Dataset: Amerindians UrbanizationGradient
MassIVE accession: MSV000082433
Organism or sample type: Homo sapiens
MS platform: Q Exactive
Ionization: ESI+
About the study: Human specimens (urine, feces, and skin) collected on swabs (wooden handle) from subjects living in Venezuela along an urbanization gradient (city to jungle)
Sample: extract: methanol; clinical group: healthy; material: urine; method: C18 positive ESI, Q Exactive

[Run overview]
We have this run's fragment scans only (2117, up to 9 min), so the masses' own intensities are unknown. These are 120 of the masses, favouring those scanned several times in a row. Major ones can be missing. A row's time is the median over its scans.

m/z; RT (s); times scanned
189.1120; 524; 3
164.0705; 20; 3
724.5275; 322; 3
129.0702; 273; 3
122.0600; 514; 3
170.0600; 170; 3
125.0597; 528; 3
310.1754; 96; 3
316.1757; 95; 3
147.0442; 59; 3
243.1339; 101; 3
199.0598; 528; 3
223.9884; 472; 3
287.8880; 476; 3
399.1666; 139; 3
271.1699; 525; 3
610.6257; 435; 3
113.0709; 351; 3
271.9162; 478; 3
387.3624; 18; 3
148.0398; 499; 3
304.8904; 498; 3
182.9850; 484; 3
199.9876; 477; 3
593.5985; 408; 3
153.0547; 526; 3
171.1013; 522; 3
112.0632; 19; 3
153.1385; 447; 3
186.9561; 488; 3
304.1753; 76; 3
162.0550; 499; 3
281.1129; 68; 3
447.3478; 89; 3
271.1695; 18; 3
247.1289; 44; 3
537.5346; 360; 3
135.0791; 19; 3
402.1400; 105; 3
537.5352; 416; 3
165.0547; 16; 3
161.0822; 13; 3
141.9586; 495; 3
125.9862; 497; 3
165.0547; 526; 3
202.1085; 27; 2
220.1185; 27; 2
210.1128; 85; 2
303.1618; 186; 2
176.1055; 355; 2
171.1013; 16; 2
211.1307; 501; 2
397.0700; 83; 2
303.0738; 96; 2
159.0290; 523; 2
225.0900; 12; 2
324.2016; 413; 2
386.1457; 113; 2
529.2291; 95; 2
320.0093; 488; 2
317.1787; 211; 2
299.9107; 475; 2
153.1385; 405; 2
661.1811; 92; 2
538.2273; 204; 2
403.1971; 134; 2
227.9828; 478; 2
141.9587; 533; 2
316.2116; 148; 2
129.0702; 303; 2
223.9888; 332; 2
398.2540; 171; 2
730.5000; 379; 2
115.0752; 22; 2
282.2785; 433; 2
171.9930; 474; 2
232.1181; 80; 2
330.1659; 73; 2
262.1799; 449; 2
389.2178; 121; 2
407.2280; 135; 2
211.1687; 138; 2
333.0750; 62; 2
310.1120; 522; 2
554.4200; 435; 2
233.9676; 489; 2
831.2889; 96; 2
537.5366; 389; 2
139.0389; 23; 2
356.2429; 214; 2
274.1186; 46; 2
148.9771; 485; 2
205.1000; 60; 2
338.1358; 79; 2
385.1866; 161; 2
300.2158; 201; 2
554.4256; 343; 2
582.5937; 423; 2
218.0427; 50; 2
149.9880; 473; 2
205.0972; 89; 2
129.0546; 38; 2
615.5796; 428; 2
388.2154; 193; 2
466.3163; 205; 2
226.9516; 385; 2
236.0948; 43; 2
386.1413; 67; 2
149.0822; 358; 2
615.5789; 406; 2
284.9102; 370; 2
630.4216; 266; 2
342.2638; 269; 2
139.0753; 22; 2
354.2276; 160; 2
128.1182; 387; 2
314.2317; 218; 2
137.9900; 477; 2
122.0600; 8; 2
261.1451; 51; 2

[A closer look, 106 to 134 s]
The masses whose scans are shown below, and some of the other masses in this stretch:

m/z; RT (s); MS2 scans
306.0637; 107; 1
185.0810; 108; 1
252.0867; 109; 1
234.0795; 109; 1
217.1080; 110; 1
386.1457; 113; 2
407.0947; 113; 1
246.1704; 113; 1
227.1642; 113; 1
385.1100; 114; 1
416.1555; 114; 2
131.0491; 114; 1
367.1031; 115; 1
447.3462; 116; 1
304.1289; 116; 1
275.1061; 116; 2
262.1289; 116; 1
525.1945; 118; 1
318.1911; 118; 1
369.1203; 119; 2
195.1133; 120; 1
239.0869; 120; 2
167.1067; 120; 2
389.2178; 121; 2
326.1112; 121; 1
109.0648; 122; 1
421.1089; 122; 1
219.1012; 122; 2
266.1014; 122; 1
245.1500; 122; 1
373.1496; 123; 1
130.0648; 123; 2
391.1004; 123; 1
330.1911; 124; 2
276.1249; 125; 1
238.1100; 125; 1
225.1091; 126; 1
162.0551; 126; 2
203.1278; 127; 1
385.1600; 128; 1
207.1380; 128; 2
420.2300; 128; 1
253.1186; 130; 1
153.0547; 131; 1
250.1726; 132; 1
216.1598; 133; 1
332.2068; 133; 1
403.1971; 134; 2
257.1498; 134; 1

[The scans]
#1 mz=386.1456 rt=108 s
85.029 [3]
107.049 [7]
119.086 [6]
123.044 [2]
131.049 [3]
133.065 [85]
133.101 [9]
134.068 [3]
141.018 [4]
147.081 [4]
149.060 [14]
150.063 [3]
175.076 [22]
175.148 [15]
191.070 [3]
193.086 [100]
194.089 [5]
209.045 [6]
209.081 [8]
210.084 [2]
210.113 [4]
Likely formula C17H20O9 ([M+NH4]+, ion C17H24NO9+). A better scan would help confirm this. Estimated probability 0.84.
Peaks:
  107.049 = C7H7O+
  119.086 = C9H11+
  133.065 = C9H9O+
  133.101 = C10H13+
  141.018 = C6H5O4+
  149.060 = C9H9O2+
  175.076 = C11H11O2+
  175.148 = C13H19+
  193.086 = C11H13O3+
  209.045 = C10H9O5+
  209.081 = C11H13O4+
  210.113 = C11H16NO3+

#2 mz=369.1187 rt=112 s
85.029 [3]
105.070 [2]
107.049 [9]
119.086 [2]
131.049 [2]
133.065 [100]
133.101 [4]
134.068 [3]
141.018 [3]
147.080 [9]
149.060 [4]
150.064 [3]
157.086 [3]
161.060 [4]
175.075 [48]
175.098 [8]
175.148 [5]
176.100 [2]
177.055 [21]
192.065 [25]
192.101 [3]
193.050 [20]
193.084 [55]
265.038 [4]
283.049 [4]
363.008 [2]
The ion is C17H21O9+. Estimated probability 1.00.
Peaks:
  107.049 = C7H7O+
  133.065 = C9H9O+
  147.080 = C10H11O+
  161.060 = C10H9O2+
  175.075 = C11H11O2+
  175.098 = C8H15O4+
  175.148 = C13H19+
  177.055 = C10H9O3+
  193.050 = C10H9O4+
Structure candidates, most likely first:
  5-(3'-hydroxyphenyl)-gamma-valerolactone-3'-O-glucuronide, O=C1CCC(Cc2cccc(OC3OC(C(=O)O)C(O)C(O)C3O)c2)O1 as [M+H]+, p=0.14
  5-(4'-hydroxyphenyl)-gamma-valerolactone 4'-glucuronide, O=C1CCC(Cc2ccc(OC3OC(C(=O)O)C(O)C(O)C3O)cc2)O1 as [M+H]+, p=0.08
  O=C(CCC(O)Cc1cccc(O)c1)OC1OC(C(=O)O)C(O)C(O)C1O as [M+H-H2O]+, p=0.04
  none of these, p=0.74

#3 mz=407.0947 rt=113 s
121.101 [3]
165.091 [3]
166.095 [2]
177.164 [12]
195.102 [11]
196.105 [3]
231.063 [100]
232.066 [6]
Likely formula C17H20O10 ([M+Na]+, ion C17H20NaO10+). Estimated probability 0.96.
Peaks:
  195.102 = C11H15O3+
  231.063 = C11H12NaO4+

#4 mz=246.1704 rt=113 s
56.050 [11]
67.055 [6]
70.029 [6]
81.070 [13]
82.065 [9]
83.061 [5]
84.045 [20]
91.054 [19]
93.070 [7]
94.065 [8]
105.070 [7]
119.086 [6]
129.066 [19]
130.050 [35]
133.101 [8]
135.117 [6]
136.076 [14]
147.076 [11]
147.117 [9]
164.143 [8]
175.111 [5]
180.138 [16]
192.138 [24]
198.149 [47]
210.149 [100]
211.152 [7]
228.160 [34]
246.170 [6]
The ion is C12H24NO4+. Estimated probability 0.99.
Peaks:
  56.050 = C3H6N+
  67.055 = C5H7+
  70.029 = C3H4NO+
  81.070 = C6H9+
  82.065 = C5H8N+
  84.045 = C4H6NO+
  91.054 = C7H7+
  93.070 = C7H9+
  94.065 = C6H8N+
  105.070 = C8H9+
  119.086 = C9H11+
  130.050 = C5H8NO3+
  133.101 = C10H13+
  135.117 = C10H15+
  147.117 = C11H15+
  164.143 = C11H18N+
  175.111 = C12H15O+
  180.138 = C11H18NO+
  192.138 = C12H18NO+ (loss of 3 H2O)
  198.149 = C11H20NO2+ (loss of CH4O2)
  210.149 = C12H20NO2+ (loss of 2 H2O)
  228.160 = C12H22NO3+ (loss of H2O)
  246.170 = C12H24NO4+ precursor

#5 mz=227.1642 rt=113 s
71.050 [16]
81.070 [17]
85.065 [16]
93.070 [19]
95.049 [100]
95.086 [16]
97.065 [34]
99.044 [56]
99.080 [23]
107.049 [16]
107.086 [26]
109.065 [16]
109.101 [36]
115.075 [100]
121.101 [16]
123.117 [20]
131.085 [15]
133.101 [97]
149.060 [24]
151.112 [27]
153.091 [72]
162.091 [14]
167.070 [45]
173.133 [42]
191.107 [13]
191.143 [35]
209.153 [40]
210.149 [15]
The ion is C13H23O3+. Estimated probability 1.00.
Peaks:
  71.050 = C4H7O+
  81.070 = C6H9+
  85.065 = C5H9O+
  93.070 = C7H9+
  95.049 = C6H7O+
  95.086 = C7H11+
  97.065 = C6H9O+
  99.044 = C5H7O2+
  99.080 = C6H11O+
  107.049 = C7H7O+
  107.086 = C8H11+
  109.065 = C7H9O+
  109.101 = C8H13+
  115.075 = C6H11O2+
  121.101 = C9H13+
  123.117 = C9H15+
  131.085 = C10H11+
  133.101 = C10H13+
  151.112 = C10H15O+ (loss of C3H8O2)
  153.091 = C9H13O2+ (loss of C4H10O)
  173.133 = C13H17+ (loss of 3 H2O)
  191.143 = C13H19O+ (loss of 2 H2O)
  209.153 = C13H21O2+ (loss of H2O)

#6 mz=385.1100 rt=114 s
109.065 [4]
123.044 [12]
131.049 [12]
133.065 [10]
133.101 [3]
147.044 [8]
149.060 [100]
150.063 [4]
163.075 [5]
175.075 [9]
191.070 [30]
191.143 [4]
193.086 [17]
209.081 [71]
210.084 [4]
Elutes with scan 3, and the two masses fit one molecule, C17H20O10, as [M+Na]+ there and [M+H]+ here. From this scan alone: Ion formula probably C15H22NaO10+. This ion alone may not settle the call. Estimated probability 0.61.
Peaks:
  109.065 = C7H9O+
  123.044 = C7H7O2+
  131.049 = C9H7O+
  133.065 = C9H9O+
  147.044 = C9H7O2+
  149.060 = C9H9O2+
  163.075 = C10H11O2+
  175.075 = C11H11O2+
  191.070 = C11H11O3+
  193.086 = C11H13O3+
  209.081 = C11H13O4+

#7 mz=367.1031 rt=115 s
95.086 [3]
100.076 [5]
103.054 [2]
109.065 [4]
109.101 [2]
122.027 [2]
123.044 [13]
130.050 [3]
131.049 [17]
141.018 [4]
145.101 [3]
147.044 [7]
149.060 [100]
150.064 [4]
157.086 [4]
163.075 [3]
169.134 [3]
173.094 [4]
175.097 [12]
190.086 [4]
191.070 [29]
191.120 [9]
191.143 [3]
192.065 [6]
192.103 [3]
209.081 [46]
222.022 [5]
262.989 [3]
Ion formula probably C17H19O9+. Estimated probability 0.81.
Peaks:
  123.044 = C7H7O2+
  131.049 = C9H7O+
  147.044 = C9H7O2+
  149.060 = C9H9O2+
  157.086 = C8H13O3+
  191.070 = C11H11O3+
  209.081 = C11H13O4+

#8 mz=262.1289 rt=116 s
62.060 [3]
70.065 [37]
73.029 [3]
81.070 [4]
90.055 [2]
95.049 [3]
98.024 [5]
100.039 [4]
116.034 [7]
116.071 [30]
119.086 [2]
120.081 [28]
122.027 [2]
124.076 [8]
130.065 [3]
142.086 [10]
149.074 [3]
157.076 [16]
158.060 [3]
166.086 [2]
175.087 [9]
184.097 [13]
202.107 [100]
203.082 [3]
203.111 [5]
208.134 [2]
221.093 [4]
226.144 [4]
Likely formula C11H19NO6 ([M+H]+, ion C11H20NO6+). Estimated probability 0.96.
Peaks:
  70.065 = C4H8N+
  98.024 = C4H4NO2+
  116.034 = C4H6NO3+
  116.071 = C5H10NO2+
  120.081 = C8H10N+
  124.076 = C7H10NO+
  142.086 = C7H12NO2+
  184.097 = C9H14NO3+ (loss of C2H6O3)
  202.107 = C9H16NO4+ (loss of C2H4O2)
Structure candidates for C11H19NO6 [M+H]+, most likely first:
  CC(=O)OCC(C)(C)C(O)C(=O)NCCC(=O)O (in silico), p=0.12
  CC(=O)OC(=O)CCNC(=O)C(O)C(C)(C)CO, p=0.05
  none of these, p=0.83

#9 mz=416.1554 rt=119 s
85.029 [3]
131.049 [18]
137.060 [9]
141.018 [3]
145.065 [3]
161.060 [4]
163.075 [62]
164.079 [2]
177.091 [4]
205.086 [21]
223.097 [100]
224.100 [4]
Likely formula C18H22O10 ([M+NH4]+, ion C18H26NO10+). Estimated probability 0.99. Likely class: Organooxygen compounds.
Peaks:
  131.049 = C9H7O+
  137.060 = C8H9O2+
  163.075 = C10H11O2+
  205.086 = C12H13O3+
  223.097 = C12H15O4+
Structure candidates for C18H22O10 [M+NH4]+, most likely first:
  COc1cc(CC2CCC(=O)O2)ccc1OC1OC(C(=O)O)C(O)C(O)C1O, p=0.25
  COc1ccc(CC2CCC(=O)O2)cc1OC1OC(C(=O)O)C(O)C(O)C1O, p=0.07
  none of these, p=0.68

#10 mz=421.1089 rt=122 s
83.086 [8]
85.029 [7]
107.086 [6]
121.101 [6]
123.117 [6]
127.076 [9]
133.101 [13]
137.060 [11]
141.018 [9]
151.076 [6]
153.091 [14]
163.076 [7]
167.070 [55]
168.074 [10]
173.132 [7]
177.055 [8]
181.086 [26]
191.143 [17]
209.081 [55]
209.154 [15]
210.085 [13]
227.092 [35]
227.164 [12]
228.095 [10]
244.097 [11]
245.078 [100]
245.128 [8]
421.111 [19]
Likely formula C18H22O10 ([M+Na]+, ion C18H22NaO10+). Estimated probability 0.75.
Peaks:
  83.086 = C6H11+
  85.029 = C4H5O2+
  107.086 = C8H11+
  121.101 = C9H13+
  123.117 = C9H15+
  127.076 = C7H11O2+
  133.101 = C10H13+
  137.060 = C8H9O2+
  141.018 = C6H5O4+
  151.076 = C9H11O2+
  153.091 = C9H13O2+
  163.076 = C10H11O2+
  167.070 = C9H11O3+
  173.132 = C13H17+
  177.055 = C10H9O3+
  181.086 = C10H13O3+
  191.143 = C13H19O+
  209.081 = C11H13O4+
  227.092 = C11H15O5+
  245.078 = C12H14NaO4+
  421.111 = C18H22NaO10+ precursor

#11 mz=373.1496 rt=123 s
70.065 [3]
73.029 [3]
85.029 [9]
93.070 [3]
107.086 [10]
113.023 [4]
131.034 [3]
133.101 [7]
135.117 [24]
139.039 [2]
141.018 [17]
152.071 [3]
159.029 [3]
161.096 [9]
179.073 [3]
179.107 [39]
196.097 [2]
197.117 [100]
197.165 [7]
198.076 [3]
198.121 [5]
Likely formula C17H24O9 ([M+H]+, ion C17H25O9+). Estimated probability 0.99.
Peaks:
  85.029 = C4H5O2+
  107.086 = C8H11+
  113.023 = C5H5O3+
  133.101 = C10H13+
  135.117 = C10H15+
  141.018 = C6H5O4+
  161.096 = C11H13O+
  179.107 = C11H15O2+
  197.117 = C11H17O3+
Structure candidates for C17H24O9 [M+H]+, most likely first:
  CC1(C)CC(OC2OC(C(=O)O)C(O)C(O)C2O)CC2(C)OC(=O)C=C12 (in silico), p=0.18
  none of these, p=0.82

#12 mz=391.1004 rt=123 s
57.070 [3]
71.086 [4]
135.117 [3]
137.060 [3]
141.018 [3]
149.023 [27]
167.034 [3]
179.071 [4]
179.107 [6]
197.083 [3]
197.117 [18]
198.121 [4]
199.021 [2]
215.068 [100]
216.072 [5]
Likely formula C17H20O9 ([M+Na]+, ion C17H20NaO9+). Estimated probability 0.74.
Peaks:
  71.086 = C5H11+
  149.023 = C8H5O3+
  179.071 = C10H11O3+
  179.107 = C11H15O2+
  197.117 = C11H17O3+
  215.068 = C11H12NaO3+

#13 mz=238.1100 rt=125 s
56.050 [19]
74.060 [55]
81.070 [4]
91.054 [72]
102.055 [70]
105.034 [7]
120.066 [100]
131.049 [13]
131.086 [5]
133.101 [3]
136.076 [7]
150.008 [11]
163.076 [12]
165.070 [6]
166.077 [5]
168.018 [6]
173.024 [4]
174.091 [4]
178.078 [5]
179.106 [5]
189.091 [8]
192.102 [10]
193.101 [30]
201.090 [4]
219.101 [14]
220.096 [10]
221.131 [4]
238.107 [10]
Ranked ion formulas (unconfirmed): C9H20NO4S+, score 0.34. Low-mass fragments fit 120.066 C4H10NO3+, 102.055 C4H8NO2+, 91.054 C7H7+, 74.060 C3H8NO+, 56.050 C3H6N+.

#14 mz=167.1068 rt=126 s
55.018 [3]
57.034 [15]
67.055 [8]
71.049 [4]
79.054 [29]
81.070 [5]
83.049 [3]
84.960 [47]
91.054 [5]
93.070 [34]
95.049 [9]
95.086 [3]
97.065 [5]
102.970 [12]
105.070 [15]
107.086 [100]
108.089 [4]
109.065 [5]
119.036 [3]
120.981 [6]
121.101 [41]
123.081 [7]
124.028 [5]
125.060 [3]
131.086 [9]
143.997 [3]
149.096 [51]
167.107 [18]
The ion is C10H15O2+. Estimated probability 1.00.
Peaks:
  57.034 = C3H5O+
  67.055 = C5H7+
  71.049 = C4H7O+ (loss of C6H8O)
  79.054 = C6H7+ (loss of C4H8O2)
  81.070 = C6H9+ (loss of C4H6O2)
  91.054 = C7H7+ (loss of C3H8O2)
  93.070 = C7H9+ (loss of C3H6O2)
  95.049 = C6H7O+ (loss of C4H8O)
  97.065 = C6H9O+ (loss of C4H6O)
  105.070 = C8H9+ (loss of C2H6O2)
  107.086 = C8H11+ (loss of C2H4O2)
  109.065 = C7H9O+ (loss of C3H6O)
  121.101 = C9H13+ (loss of CH2O2)
  123.081 = C8H11O+ (loss of C2H4O)
  131.086 = C10H11+ (loss of 2 H2O)
  149.096 = C10H13O+ (loss of H2O)
  167.107 = C10H15O2+ precursor

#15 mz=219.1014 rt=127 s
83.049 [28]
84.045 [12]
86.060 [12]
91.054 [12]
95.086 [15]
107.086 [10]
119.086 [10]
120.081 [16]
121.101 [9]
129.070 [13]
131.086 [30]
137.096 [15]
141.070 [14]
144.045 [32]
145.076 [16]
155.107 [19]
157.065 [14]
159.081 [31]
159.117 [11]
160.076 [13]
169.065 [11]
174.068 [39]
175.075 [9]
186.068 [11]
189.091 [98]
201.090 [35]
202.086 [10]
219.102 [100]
Level 4: C13H15O3+.
Peaks:
  83.049 = C5H7O+
  91.054 = C7H7+
  95.086 = C7H11+
  107.086 = C8H11+
  119.086 = C9H11+
  121.101 = C9H13+ (loss of C4H2O3)
  129.070 = C10H9+ (loss of C3H6O3)
  131.086 = C10H11+ (loss of C3H4O3)
  137.096 = C9H13O+ (loss of C4H2O2)
  141.070 = C11H9+ (loss of C2H6O3)
  157.065 = C11H9O+ (loss of C2H6O2)
  159.081 = C11H11O+ (loss of C2H4O2)
  169.065 = C12H9O+
  174.068 = C11H10O2+•
  175.075 = C11H11O2+ (loss of C2H4O)
  186.068 = C12H10O2+•
  189.091 = C12H13O2+ (loss of CH2O)
  201.090 = C13H13O2+ (loss of H2O)
  219.102 = C13H15O3+ precursor

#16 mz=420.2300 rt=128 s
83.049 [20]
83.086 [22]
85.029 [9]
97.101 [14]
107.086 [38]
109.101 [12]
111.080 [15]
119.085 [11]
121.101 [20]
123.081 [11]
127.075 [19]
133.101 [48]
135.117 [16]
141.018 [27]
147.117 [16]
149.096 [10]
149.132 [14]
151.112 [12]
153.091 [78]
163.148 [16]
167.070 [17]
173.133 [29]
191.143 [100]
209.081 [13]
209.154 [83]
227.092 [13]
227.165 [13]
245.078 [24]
Ranked ion formulas (unconfirmed): C23H35NO4P+, score 0.17. Low-mass fragments fit 173.133 C13H17+, 163.148 C12H19+, 151.112 C10H15O+, 149.132 C11H17+, 149.096 C10H13O+, 147.117 C11H15+, 135.117 C10H15+, 133.101 C10H13+, 123.081 C8H11O+, 121.101 C9H13+, 119.085 C9H11+, 109.101 C8H13+, 107.086 C8H11+, 97.101 C7H13+, 85.029 C4H5O2+, 83.086 C6H11+, 83.049 C5H7O+.

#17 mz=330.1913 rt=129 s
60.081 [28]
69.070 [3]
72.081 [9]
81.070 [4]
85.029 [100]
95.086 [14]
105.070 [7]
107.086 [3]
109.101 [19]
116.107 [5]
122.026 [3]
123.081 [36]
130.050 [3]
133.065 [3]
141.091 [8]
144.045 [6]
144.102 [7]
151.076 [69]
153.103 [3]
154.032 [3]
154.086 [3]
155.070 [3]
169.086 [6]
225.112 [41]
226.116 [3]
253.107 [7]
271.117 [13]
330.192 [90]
[M+H]+ of CAR 9:2;O2, C16H27NO6 (rule-based lipid annotation).
Peaks:
  60.081 = C3H10N+
  72.081 = C4H10N+
  81.070 = C6H9+
  85.029 = C4H5O2+
  95.086 = C7H11+
  105.070 = C8H9+
  109.101 = C8H13+
  116.107 = C6H14NO+
  123.081 = C8H11O+
  141.091 = C8H13O2+
  144.045 = C9H6NO+
  144.102 = C7H14NO2+
  151.076 = C9H11O2+
  169.086 = C9H13O3+
  225.112 = C12H17O4+
  253.107 = C13H17O5+
  271.117 = C13H19O6+ (loss of C3H9N)
  330.192 = C16H28NO6+ precursor

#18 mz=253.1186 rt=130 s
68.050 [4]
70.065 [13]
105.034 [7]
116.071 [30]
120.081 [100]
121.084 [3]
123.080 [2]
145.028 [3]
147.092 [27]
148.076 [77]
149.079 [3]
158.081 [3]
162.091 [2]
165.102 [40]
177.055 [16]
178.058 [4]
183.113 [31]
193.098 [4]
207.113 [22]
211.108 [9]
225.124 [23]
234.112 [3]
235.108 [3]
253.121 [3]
Likely formula C12H16N2O4 ([M+H]+, ion C12H17N2O4+). Estimated probability 0.72.
Peaks:
  68.050 = C4H6N+
  70.065 = C4H8N+
  105.034 = C7H5O+
  116.071 = C5H10NO2+
  120.081 = C8H10N+
  147.092 = C9H11N2+
  148.076 = C9H10NO+
  165.102 = C9H13N2O+ (loss of C3H4O3)
  177.055 = C10H9O3+ (loss of C2H8N2O)
  183.113 = C9H15N2O2+ (loss of C3H2O2)
  193.098 = C10H13N2O2+ (loss of C2H4O2)
  207.113 = C11H15N2O2+ (loss of CH2O2)
  211.108 = C10H15N2O3+ (loss of C2H2O)
  225.124 = C11H17N2O3+ (loss of CO)
  253.121 = C12H17N2O4+ precursor
Structure candidates for C12H16N2O4 [M+H]+, most likely first:
  CC(=O)NC(CCCn1cccc1C=O)C(=O)O (in silico), p=0.17
  none of these, p=0.83

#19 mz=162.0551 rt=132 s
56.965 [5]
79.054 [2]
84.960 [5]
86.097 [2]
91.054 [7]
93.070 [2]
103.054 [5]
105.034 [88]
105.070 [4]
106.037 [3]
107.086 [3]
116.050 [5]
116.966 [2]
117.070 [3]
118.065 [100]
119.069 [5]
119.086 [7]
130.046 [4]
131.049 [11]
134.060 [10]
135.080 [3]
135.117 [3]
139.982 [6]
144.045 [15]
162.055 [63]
The ion is C9H8NO2+. Estimated probability 0.99.
Peaks:
  91.054 = C7H7+ (loss of C2HNO2)
  103.054 = C8H7+ (loss of CHNO2)
  105.034 = C7H5O+ (loss of C2H3NO)
  116.050 = C8H6N+ (loss of CH2O2)
  118.065 = C8H8N+ (loss of CO2)
  134.060 = C8H8NO+ (loss of CO)
  144.045 = C9H6NO+ (loss of H2O)
  162.055 = C9H8NO2+ precursor

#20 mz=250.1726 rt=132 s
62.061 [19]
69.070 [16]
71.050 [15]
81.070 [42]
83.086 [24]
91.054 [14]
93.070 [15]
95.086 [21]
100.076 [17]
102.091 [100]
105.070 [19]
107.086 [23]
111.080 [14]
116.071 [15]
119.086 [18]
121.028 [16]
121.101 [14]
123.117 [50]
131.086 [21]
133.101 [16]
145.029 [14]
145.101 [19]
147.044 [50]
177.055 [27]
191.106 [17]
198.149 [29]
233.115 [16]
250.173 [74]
No annotation.

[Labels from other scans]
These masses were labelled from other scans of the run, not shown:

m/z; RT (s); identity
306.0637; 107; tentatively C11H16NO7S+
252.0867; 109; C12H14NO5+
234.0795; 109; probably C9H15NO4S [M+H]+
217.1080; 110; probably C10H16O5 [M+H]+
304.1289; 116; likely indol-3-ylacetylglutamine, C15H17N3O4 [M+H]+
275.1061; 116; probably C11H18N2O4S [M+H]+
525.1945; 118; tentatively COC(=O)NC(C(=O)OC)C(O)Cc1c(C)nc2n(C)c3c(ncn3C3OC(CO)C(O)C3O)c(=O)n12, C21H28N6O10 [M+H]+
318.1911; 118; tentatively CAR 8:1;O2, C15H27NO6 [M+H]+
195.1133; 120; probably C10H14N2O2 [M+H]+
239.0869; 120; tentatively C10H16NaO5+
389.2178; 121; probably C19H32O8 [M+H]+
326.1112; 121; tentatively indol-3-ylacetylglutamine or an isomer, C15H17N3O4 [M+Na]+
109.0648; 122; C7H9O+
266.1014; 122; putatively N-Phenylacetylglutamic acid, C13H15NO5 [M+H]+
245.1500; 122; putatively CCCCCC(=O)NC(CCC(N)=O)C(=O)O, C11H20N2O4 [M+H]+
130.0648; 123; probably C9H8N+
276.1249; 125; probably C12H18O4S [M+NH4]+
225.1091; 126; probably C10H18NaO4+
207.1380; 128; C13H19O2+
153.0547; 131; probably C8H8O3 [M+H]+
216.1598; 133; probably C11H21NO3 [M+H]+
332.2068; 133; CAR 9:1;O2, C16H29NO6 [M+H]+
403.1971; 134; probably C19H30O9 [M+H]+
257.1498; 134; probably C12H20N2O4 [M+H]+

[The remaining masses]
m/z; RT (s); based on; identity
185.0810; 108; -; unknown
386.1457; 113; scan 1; probably C17H20O9 [M+NH4]+
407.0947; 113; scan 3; probably C17H20O10 [M+Na]+
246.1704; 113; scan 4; C12H24NO4+
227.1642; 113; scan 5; C13H23O3+
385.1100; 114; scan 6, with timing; tentatively C15H22NaO10+, though it may just be [M+H]+ of the molecule that gives 407.0947 (C17H20O10)
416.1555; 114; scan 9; probably C18H22O10 [M+NH4]+
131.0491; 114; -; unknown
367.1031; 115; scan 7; tentatively C17H19O9+
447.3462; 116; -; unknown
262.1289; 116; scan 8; probably C11H19NO6 [M+H]+
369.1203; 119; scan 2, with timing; probably [M+H]+ of the molecule that gives 391.1004 (C17H20O9)
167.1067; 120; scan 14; C10H15O2+
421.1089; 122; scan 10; probably C18H22O10 [M+Na]+
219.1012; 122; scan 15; C13H15O3+
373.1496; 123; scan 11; probably C17H24O9 [M+H]+
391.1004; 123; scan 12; probably C17H20O9 [M+Na]+
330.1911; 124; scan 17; CAR 9:2;O2, C16H27NO6 [M+H]+
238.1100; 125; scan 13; unknown
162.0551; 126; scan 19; C9H8NO2+
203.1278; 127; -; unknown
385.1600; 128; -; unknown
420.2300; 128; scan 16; unknown
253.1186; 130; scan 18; probably C12H16N2O4 [M+H]+
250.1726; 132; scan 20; unknown

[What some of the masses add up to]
- At 123 s, 2 masses probably come from one molecule, C17H20O9: 391.1004 [M+Na]+ and 369.1203 [M+H]+.